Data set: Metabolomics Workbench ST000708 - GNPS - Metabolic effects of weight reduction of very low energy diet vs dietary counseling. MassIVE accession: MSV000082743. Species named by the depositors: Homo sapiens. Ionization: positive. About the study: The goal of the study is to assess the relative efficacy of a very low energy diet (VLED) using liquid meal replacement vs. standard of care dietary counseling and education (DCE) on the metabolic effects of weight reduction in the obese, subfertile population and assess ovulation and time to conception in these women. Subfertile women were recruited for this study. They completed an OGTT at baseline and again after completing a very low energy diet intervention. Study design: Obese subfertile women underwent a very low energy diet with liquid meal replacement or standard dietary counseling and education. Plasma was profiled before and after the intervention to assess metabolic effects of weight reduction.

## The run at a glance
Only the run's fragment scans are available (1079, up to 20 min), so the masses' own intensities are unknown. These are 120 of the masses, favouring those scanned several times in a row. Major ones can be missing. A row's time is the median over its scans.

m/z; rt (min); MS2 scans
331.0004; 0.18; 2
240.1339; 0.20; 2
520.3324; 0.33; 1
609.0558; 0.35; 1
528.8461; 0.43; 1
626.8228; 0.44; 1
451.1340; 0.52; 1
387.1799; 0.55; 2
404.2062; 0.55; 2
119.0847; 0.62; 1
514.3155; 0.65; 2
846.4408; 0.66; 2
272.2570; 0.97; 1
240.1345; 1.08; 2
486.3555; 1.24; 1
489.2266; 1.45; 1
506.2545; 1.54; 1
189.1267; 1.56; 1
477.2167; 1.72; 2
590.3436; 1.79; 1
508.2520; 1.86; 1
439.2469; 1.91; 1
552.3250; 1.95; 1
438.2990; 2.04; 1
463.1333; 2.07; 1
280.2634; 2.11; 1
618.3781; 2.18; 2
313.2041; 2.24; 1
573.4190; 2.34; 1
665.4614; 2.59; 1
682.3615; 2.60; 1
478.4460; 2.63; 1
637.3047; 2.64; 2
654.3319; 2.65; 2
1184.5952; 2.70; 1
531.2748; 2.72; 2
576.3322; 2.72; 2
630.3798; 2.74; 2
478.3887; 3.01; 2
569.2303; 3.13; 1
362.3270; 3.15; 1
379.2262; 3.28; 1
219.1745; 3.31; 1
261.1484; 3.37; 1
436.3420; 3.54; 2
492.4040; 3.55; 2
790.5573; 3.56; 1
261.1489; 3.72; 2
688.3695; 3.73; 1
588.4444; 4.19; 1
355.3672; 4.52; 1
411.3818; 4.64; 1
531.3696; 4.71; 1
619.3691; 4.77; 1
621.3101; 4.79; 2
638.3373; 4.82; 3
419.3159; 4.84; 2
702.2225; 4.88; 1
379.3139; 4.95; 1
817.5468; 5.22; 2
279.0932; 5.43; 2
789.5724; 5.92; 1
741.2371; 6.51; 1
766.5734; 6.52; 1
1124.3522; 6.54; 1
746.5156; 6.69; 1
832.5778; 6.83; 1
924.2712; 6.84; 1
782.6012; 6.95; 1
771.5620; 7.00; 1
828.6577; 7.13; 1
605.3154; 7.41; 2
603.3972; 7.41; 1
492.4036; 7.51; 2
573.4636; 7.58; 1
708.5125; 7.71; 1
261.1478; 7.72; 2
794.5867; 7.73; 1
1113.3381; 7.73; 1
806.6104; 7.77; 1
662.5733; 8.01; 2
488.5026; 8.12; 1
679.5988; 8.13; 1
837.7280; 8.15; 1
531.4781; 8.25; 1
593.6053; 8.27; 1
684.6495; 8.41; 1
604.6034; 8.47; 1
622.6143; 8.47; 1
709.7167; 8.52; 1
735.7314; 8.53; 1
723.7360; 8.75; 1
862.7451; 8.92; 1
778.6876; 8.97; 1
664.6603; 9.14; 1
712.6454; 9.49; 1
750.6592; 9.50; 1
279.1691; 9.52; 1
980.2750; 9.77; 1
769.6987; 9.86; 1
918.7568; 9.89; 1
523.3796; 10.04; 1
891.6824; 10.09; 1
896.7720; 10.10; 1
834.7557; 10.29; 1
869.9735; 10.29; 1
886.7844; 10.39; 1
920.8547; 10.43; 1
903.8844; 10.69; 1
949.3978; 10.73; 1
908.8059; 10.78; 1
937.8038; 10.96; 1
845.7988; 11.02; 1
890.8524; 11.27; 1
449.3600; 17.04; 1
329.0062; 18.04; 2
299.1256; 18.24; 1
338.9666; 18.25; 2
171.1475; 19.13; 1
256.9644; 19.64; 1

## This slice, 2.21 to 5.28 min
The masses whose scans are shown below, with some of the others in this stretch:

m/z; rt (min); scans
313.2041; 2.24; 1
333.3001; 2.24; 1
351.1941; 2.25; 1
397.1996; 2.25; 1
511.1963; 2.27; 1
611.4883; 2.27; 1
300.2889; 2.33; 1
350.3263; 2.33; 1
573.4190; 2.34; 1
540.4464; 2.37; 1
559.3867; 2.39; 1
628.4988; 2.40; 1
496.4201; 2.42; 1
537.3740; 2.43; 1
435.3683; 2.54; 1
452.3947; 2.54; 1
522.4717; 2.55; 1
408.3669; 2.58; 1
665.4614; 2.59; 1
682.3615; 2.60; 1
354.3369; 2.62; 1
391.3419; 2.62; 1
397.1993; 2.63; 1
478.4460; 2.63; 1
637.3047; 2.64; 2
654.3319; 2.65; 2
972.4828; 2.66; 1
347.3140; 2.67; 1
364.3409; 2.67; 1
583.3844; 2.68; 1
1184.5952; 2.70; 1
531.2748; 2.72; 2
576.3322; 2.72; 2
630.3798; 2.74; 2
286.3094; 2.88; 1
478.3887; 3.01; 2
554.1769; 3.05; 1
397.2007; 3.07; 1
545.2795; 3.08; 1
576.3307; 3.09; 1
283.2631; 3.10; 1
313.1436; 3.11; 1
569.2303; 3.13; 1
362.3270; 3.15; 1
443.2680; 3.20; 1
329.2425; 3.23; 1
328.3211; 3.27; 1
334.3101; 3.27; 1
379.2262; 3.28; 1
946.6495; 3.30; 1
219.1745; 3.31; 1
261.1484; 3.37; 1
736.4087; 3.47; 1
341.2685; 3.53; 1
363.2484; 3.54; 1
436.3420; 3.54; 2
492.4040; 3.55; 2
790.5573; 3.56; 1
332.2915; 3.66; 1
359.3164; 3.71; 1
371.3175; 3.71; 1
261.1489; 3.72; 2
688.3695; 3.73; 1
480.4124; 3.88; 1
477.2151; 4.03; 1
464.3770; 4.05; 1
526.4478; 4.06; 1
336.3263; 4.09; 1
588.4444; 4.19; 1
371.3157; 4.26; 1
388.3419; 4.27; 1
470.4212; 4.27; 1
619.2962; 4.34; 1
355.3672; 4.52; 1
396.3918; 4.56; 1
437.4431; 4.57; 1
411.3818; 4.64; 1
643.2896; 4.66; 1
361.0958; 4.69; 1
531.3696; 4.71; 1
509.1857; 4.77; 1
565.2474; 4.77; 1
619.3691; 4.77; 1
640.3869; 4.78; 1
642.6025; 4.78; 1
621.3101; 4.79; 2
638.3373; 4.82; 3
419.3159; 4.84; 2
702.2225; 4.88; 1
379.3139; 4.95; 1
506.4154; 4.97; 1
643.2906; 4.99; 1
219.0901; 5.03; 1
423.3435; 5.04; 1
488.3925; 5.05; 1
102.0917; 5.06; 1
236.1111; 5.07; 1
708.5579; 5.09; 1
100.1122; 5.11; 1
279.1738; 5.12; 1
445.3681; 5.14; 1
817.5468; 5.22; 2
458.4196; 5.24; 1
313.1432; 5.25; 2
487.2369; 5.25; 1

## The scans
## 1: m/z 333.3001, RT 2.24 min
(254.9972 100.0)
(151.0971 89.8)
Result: Ion formula C19H41O4+; adduct and structure open. A better scan would help confirm this.

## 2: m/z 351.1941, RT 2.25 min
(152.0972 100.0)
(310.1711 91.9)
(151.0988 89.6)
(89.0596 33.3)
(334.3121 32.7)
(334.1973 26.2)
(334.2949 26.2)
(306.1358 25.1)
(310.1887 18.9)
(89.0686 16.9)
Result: Mass differences fit C2H7N to 306.1358. By mass alone: 89.0596 C4H9O2+.

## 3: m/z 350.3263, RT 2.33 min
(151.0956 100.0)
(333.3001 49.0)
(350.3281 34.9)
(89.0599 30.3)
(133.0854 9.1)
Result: Tentatively 2-[2-(2-tridecoxyethoxy)ethoxy]ethanol, CCCCCCCCCCCCCOCCOCCOCCO or a related isomer (C19H40O4, [M+NH4]+). Likely class: Organooxygen compounds.
Fragment ions:
151.0956 C6H15O4+
333.3001 C19H41O4+ (NH3 lost)
350.3281 precursor

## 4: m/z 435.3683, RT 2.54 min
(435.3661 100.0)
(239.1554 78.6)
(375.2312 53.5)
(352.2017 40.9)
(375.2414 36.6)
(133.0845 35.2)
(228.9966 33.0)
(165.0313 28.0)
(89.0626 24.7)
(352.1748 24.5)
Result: Ion formula C24H51O6+; adduct and structure open. Another ion of the same compound would help confirm this.

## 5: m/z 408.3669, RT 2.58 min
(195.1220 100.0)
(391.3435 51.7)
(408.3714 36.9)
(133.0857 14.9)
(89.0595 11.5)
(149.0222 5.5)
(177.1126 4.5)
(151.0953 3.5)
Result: Tentatively 2-[2-[2-(2-tetradecoxyethoxy)ethoxy]ethoxy]ethanol, CCCCCCCCCCCCCCOCCOCCOCCOCCO or a related isomer (C22H46O5, [M+NH4]+). Likely class: Organooxygen compounds.
Fragment ions:
195.1220 C8H19O5+
408.3714 precursor

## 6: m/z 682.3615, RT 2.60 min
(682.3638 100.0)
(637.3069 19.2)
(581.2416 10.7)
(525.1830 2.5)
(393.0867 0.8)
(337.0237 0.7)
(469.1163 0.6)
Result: Candidate ion formulas, none certain: C31H56NO15+ 0.25.

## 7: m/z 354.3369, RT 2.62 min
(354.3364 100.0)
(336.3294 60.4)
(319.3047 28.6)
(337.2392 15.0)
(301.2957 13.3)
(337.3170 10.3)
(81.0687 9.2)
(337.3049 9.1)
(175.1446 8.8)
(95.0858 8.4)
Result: Ion formula C22H44NO2+; adduct and structure open.

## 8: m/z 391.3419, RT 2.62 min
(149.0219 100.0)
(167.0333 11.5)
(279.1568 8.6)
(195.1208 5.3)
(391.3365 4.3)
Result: Appears at about the same time as scan 5, and the two masses fit one molecule, C22H46O5, as [M+NH4]+ there and [M+H]+ here. That would make the ion C22H47O5+.

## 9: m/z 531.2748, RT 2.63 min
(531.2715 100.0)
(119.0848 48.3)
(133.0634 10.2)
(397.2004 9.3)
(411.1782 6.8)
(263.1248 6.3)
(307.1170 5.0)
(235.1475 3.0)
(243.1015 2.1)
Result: Tentative composition C33H39O6+. Another ion of the same compound would help confirm this.
Fragment ions:
119.0848 C9H11+
235.1475 C18H19+
243.1015 C15H15O3+
307.1170 C16H19O6+
397.2004 C24H29O5+
411.1782 C24H27O6+
531.2715 precursor

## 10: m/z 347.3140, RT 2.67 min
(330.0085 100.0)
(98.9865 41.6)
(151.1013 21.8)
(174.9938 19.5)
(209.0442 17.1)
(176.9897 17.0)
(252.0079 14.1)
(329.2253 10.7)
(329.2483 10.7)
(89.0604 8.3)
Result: Tentative composition C20H43O4+. Another ion of the same compound would help confirm this. Much of the strong signal is not assigned to this ion.

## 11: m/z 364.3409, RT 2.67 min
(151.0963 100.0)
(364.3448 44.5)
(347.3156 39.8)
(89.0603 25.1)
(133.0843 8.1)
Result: [M+NH4]+ of C20H42O4; probably 2-[2-(2-tetradecoxyethoxy)ethoxy]ethanol, CCCCCCCCCCCCCCOCCOCCOCCO or a near isomer. Likely class: Organooxygen compounds.
Fragment ions:
151.0963 C6H15O4+
347.3156 C20H43O4+ (NH3 lost)
364.3448 precursor

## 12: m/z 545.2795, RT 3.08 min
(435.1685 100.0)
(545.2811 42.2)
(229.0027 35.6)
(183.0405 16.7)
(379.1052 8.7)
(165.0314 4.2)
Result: Not annotated.

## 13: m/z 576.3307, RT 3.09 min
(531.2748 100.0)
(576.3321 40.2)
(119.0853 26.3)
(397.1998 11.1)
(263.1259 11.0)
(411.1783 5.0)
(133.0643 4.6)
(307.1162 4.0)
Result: By mass alone: 119.0853 C9H11+. Candidate ion formulas, none certain: C35H46NO6+ 0.11.

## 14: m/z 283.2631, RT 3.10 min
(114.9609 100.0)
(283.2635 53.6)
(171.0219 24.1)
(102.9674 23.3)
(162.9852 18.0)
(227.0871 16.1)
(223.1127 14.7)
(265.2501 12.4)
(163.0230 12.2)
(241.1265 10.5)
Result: Tentative composition C18H35O2+. Much of the strong signal is not assigned to this ion.

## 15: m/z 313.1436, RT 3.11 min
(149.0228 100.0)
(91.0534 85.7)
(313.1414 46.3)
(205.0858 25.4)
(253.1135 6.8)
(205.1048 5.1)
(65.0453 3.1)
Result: [M+H]+ of C19H20O4; probably Benzyl butyl phthalate, CCCCOC(=O)c1ccccc1C(=O)OCc1ccccc1 or a near isomer.
Ranked candidates for C19H20O4 [M+H]+:
Benzyl butyl phthalate, CCCCOC(=O)c1ccccc1C(=O)OCc1ccccc1 (45%)
other (55%)
Fragment ions:
91.0534 C7H7+
149.0228 C8H5O3+
205.0858 C12H13O3+
313.1414 precursor

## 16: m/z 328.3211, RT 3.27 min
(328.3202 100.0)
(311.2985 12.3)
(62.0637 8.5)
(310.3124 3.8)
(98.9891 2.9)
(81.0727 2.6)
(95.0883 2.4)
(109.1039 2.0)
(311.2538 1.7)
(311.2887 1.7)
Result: Ion formula C20H42NO2+; adduct and structure open.

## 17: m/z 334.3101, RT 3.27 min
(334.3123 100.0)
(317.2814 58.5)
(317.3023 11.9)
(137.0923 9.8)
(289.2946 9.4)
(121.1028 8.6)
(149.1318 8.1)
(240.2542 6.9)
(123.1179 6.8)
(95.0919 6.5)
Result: By mass alone: 149.1318 C11H17+.

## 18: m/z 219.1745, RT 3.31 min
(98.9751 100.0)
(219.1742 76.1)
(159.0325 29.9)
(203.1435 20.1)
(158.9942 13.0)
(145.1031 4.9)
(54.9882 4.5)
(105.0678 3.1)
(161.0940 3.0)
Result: Ion formula C15H23O+; adduct and structure open. A better scan would help confirm this. Much of the strong signal is not assigned to this ion.

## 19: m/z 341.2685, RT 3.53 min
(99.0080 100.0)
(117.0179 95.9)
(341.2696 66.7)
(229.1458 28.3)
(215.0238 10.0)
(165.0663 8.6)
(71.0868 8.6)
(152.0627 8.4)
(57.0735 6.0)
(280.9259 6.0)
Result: Tentative composition C20H37O4+. The call may need more than this one scan.
Ranked candidates for C20H36O4 [M+H]+:
Bis(2-ethylhexyl), CCCCC(CC)COC(=O)C=CC(=O)OCC(CC)CCCC (43%)
other (57%)
Fragment ions:
99.0080 C4H3O3+
117.0179 C4H5O4+
341.2696 precursor

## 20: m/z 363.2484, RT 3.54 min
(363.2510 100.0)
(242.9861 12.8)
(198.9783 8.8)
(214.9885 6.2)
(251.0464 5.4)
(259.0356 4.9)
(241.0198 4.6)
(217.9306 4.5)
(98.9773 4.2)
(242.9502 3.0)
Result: Tentative composition C20H36NaO4+. Another ion of the same compound would help confirm this.

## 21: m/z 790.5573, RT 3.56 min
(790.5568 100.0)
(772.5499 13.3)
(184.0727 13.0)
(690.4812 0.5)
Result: Ion C42H81NO10P+, likely [M+H]+ of C42H80NO10P; structure open. Likely class: Glycerophospholipids.
Fragment ions:
184.0727 C5H15NO4P+
772.5499 C42H79NO9P+ (H2O lost)
790.5568 precursor

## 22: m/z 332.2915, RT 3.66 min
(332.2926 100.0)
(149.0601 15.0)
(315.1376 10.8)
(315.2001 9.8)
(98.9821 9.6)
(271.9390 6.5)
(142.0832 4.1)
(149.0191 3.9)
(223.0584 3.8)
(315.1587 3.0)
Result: Tentative composition C20H39NNaO+. Another ion of the same compound would help confirm this.

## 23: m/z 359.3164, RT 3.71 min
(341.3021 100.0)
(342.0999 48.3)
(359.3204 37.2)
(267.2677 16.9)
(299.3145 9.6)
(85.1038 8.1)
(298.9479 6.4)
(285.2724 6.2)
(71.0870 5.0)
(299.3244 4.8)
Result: Tentative composition C21H43O4+. A better scan would help confirm this.

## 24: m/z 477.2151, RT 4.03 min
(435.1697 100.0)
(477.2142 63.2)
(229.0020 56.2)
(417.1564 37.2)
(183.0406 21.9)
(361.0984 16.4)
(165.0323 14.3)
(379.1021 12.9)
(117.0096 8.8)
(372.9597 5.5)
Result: Tentative composition C22H39O7P2+.
Fragment ions:
229.0020 C5H11O6P2+
417.1564 C19H31O6P2+ (C3H8O lost)
435.1697 C19H33O7P2+ (C3H6 lost)
477.2142 precursor

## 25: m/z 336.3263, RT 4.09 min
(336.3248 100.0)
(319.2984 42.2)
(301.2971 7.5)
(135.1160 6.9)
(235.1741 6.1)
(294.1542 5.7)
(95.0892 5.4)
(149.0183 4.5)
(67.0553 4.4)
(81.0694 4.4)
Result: Tentative composition C22H42NO+.
Fragment ions:
81.0694 C6H9+
135.1160 C10H15+
319.2984 C22H39O+ (NH3 lost)
336.3248 precursor

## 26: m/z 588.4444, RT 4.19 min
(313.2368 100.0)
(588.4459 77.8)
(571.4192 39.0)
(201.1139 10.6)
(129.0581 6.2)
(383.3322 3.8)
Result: Tentative composition C32H62NO8+.
Fragment ions:
201.1139 C13H15NO+•
313.2368 C18H33O4+
571.4192 C32H59O8+ (NH3 lost)
588.4459 precursor

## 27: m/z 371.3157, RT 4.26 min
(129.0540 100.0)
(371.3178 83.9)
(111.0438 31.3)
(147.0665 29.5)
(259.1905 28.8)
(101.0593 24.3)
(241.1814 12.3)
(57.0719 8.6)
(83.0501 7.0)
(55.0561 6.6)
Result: Di(2-ethylhexyl) adipate, C22H42O4, [M+H]+, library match (level 2). SMILES CCCCC(CC)COC(=O)CCCCC(=O)OCC(CC)CCCC No standard was run, so an isomer is possible.
Fragment ions:
101.0593 C5H9O2+
111.0438 C6H7O2+
129.0540 C6H9O3+
259.1905 C14H27O4+ (piece *OC(=O)CCCCC(=O)OCC(CC)CCCC)
371.3178 precursor

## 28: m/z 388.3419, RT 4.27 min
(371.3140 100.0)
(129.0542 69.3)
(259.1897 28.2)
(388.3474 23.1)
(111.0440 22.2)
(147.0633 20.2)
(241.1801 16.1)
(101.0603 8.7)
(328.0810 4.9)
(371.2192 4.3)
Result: Elutes with scan 27, and the two masses fit one molecule, C22H42O4, as [M+H]+ there and [M+NH4]+ here. Likely Di(2-ethylhexyl) adipate, CCCCC(CC)COC(=O)CCCCC(=O)OCC(CC)CCCC (C22H42O4, [M+NH4]+).
Ranked candidates for C22H42O4 [M+NH4]+:
Di(2-ethylhexyl) adipate, CCCCC(CC)COC(=O)CCCCC(=O)OCC(CC)CCCC (85%)
Dioctyl adipate, CCCCCCCCOC(=O)CCCCC(=O)OCCCCCCCC (7%)
other (8%)
Fragment ions:
101.0603 C5H9O2+
111.0440 C6H7O2+
129.0542 C6H9O3+
259.1897 C14H27O4+ (piece *OC(=O)CCCCC(=O)OCC(CC)CCCC)
371.3140 C22H43O4+ (NH3 lost)

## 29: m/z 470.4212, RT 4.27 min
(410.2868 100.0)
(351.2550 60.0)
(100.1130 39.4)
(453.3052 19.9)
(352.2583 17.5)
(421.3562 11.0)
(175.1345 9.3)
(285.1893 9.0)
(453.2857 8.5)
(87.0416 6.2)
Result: Tentative composition C28H56NO4+.

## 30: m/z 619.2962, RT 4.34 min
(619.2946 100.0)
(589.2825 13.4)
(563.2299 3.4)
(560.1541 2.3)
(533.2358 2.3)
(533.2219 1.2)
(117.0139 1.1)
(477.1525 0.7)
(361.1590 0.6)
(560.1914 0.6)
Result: Mass differences fit CH2O to 589.2825, C4H8 to 563.2299.

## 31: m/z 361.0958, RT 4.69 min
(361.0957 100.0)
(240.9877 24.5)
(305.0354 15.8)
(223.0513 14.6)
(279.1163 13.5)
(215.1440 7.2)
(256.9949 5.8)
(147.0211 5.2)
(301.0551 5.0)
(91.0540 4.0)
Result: By mass alone: 91.0540 C7H7+.

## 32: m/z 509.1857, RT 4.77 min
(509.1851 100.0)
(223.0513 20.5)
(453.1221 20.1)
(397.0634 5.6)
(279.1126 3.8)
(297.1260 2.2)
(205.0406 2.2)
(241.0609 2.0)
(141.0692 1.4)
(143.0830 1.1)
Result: Likely metal adduct ion.

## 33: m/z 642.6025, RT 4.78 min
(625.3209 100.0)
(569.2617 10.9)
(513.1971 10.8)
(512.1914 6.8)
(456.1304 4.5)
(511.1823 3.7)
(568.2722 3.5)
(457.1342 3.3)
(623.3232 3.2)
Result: Tentative composition C39H80NO5+. Much of the strong signal is not assigned to this ion.

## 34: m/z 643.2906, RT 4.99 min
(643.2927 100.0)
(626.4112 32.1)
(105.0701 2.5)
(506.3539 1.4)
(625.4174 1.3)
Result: Tentative composition C33H50NaO7P2+. Another ion of the same compound would help confirm this.

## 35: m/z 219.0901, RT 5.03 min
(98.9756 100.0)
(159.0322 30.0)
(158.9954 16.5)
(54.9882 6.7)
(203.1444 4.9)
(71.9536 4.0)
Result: Likely metal adduct ion.

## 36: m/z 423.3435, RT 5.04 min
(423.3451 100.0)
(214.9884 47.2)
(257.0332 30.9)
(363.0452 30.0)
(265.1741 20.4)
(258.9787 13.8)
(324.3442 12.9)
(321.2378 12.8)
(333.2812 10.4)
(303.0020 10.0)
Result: No confident match or formula.

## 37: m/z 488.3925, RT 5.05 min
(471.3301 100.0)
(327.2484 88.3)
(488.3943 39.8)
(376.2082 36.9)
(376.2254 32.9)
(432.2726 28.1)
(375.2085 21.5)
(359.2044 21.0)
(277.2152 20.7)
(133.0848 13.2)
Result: Ion formula C27H54NO6+; adduct and structure open. A better scan would help confirm this.

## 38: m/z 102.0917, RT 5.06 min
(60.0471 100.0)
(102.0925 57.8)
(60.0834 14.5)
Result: Tentative composition C5H12NO+. Much of the strong signal is not assigned to this ion.

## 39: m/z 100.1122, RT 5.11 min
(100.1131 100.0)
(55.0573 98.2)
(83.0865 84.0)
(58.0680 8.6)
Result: Ion formula C6H14N+; adduct and structure open. A better scan would help confirm this.

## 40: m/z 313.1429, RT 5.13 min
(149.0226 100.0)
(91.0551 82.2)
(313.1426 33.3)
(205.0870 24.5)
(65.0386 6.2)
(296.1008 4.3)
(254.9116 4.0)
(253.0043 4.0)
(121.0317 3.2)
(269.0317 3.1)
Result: [M+H]+ of C19H20O4; probably Benzyl butyl phthalate, CCCCOC(=O)c1ccccc1C(=O)OCc1ccccc1 or a near isomer. Likely class: Benzene and substituted derivatives. A better scan would help confirm this.
Fragment ions:
65.0386 C5H5+
91.0551 C7H7+
149.0226 C8H5O3+
313.1426 precursor

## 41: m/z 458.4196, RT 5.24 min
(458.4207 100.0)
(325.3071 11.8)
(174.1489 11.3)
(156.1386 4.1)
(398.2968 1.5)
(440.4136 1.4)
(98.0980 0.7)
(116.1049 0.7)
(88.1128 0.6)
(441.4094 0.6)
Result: Tentative composition C27H56NO4+. A better scan would help confirm this.
Fragment ions:
88.1128 C5H14N+
156.1386 C9H18NO+
174.1489 C9H20NO2+
458.4207 precursor

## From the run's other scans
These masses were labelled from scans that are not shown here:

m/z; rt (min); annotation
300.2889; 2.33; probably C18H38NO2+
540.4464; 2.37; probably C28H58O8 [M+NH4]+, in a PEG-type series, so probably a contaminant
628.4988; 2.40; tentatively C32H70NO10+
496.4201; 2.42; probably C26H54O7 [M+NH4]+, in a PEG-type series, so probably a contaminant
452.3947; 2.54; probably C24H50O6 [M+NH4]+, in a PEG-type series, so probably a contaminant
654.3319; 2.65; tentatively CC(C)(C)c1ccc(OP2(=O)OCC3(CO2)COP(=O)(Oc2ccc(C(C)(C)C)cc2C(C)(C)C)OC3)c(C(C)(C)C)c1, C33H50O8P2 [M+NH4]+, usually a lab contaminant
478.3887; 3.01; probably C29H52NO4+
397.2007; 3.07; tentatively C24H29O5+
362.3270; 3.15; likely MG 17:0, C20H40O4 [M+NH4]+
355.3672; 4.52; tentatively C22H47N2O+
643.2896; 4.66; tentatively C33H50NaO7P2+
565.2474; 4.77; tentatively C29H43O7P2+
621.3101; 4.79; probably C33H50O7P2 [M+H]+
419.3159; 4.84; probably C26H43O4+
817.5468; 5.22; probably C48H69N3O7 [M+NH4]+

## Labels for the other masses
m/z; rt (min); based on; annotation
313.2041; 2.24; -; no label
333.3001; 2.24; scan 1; probably C19H41O4+
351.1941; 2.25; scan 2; no label
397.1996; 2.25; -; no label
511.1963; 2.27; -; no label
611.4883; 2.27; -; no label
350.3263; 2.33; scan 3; tentatively 2-[2-(2-tridecoxyethoxy)ethoxy]ethanol or an isomer, C19H40O4 [M+NH4]+, usually a lab contaminant
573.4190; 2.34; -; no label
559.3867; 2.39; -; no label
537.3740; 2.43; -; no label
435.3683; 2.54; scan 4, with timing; probably [M+H]+ of the molecule that gives 452.3947 (C24H50O6), in a PEG-type series, so probably a contaminant
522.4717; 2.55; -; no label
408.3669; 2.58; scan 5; tentatively 2-[2-[2-(2-tetradecoxyethoxy)ethoxy]ethoxy]ethanol or an isomer, C22H46O5 [M+NH4]+, usually a lab contaminant
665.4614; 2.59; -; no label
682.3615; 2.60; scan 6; no label
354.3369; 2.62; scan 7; probably C22H44NO2+
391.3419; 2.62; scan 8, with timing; probably [M+H]+ of the molecule that gives 408.3669 (C22H46O5), usually a lab contaminant
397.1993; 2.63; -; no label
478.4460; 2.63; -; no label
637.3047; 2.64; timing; probably [M+H]+ of the molecule that gives 654.3319 (C33H50O8P2), usually a lab contaminant
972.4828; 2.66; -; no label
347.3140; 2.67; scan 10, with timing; probably [M+H]+ of the molecule that gives 364.3409 (likely 2-[2-(2-tetradecoxyethoxy)ethoxy]ethanol or an isomer), usually a lab contaminant
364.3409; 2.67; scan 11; likely 2-[2-(2-tetradecoxyethoxy)ethoxy]ethanol or an isomer, C20H42O4 [M+NH4]+, usually a lab contaminant
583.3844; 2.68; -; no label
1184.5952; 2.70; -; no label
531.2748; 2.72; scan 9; tentatively C33H39O6+
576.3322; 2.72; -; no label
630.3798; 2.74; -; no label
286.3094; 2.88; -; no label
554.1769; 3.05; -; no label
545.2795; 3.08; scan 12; no label
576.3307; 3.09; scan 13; no label
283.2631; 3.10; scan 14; tentatively C18H35O2+ (the spectrum may be mixed)
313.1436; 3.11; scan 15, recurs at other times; likely Benzyl butyl phthalate or an isomer, C19H20O4 [M+H]+, usually a lab contaminant (perhaps background, or a peak's tail)
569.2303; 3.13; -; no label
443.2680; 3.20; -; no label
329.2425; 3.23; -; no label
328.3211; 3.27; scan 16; probably C20H42NO2+
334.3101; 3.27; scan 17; no label
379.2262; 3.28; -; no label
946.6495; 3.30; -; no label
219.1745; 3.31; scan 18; probably C15H23O+ (the spectrum may be mixed)
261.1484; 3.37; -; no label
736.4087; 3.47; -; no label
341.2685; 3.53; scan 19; tentatively C20H37O4+
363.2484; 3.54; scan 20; tentatively C20H36NaO4+
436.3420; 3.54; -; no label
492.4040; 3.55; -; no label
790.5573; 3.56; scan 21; probably C42H80NO10P [M+H]+
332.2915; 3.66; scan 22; tentatively C20H39NNaO+
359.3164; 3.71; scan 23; tentatively C21H43O4+
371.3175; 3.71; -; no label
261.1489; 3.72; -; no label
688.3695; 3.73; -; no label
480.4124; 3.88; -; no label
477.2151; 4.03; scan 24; tentatively C22H39O7P2+
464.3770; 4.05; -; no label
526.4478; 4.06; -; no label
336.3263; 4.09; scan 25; tentatively C22H42NO+
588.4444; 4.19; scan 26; tentatively C32H62NO8+
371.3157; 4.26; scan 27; putatively Di(2-ethylhexyl) adipate, C22H42O4 [M+H]+, usually a lab contaminant
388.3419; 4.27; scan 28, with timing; probably [M+NH4]+ of the molecule that gives 371.3157 (putatively Di(2-ethylhexyl) adipate), usually a lab contaminant
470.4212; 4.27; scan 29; tentatively C28H56NO4+
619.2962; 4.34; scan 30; no label
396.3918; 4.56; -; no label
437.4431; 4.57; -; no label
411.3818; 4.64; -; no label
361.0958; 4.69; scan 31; no label
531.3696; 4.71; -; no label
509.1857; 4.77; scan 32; probably a metal adduct ion
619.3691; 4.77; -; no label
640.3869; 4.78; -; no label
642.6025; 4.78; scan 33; tentatively C39H80NO5+ (the spectrum may be mixed)
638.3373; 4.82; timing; probably [M+NH4]+ of the molecule that gives 621.3101 (C33H50O7P2)
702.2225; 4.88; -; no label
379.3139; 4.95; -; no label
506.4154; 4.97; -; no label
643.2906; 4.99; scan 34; tentatively C33H50NaO7P2+
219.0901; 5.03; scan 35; probably a metal adduct ion
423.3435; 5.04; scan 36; no label
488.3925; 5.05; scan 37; probably C27H54NO6+
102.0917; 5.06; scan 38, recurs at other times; tentatively C5H12NO+ (the spectrum may be mixed) (perhaps background, or a peak's tail)
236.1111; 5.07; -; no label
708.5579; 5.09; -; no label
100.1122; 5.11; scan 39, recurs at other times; probably C6H14N+ (perhaps background, or a peak's tail)
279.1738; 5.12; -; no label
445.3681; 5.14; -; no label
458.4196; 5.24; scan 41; tentatively C27H56NO4+
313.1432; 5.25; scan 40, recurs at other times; likely Benzyl butyl phthalate or an isomer, C19H20O4 [M+H]+, usually a lab contaminant (perhaps background, or a peak's tail)
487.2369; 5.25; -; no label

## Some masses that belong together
- At 2.54 min, 2 masses probably come from one molecule, C24H50O6, in a PEG-type series, so probably a contaminant: 452.3947 [M+NH4]+ and 435.3683 [M+H]+.
- At 2.58 min, 2 masses probably come from one molecule, tentatively 2-[2-[2-(2-tetradecoxyethoxy)ethoxy]ethoxy]ethanol or an isomer (C22H46O5), usually a lab contaminant: 408.3669 [M+NH4]+ and 391.3419 [M+H]+.
- At 2.65 min, 2 masses probably come from one molecule, tentatively CC(C)(C)c1ccc(OP2(=O)OCC3(CO2)COP(=O)(Oc2ccc(C(C)(C)C)cc2C(C)(C)C)OC3)c(C(C)(C)C)c1 (C33H50O8P2), usually a lab contaminant: 654.3319 [M+NH4]+ and 637.3047 [M+H]+.
- At 2.67 min, 2 masses probably come from one molecule, likely 2-[2-(2-tetradecoxyethoxy)ethoxy]ethanol or an isomer (C20H42O4), usually a lab contaminant: 364.3409 [M+NH4]+ and 347.3140 [M+H]+.
- At 4.26 min, 2 masses probably come from one molecule, putatively Di(2-ethylhexyl) adipate (C22H42O4), usually a lab contaminant: 371.3157 [M+H]+ and 388.3419 [M+NH4]+.
- At 4.79 min, 2 masses probably come from one molecule, C33H50O7P2: 621.3101 [M+H]+ and 638.3373 [M+NH4]+.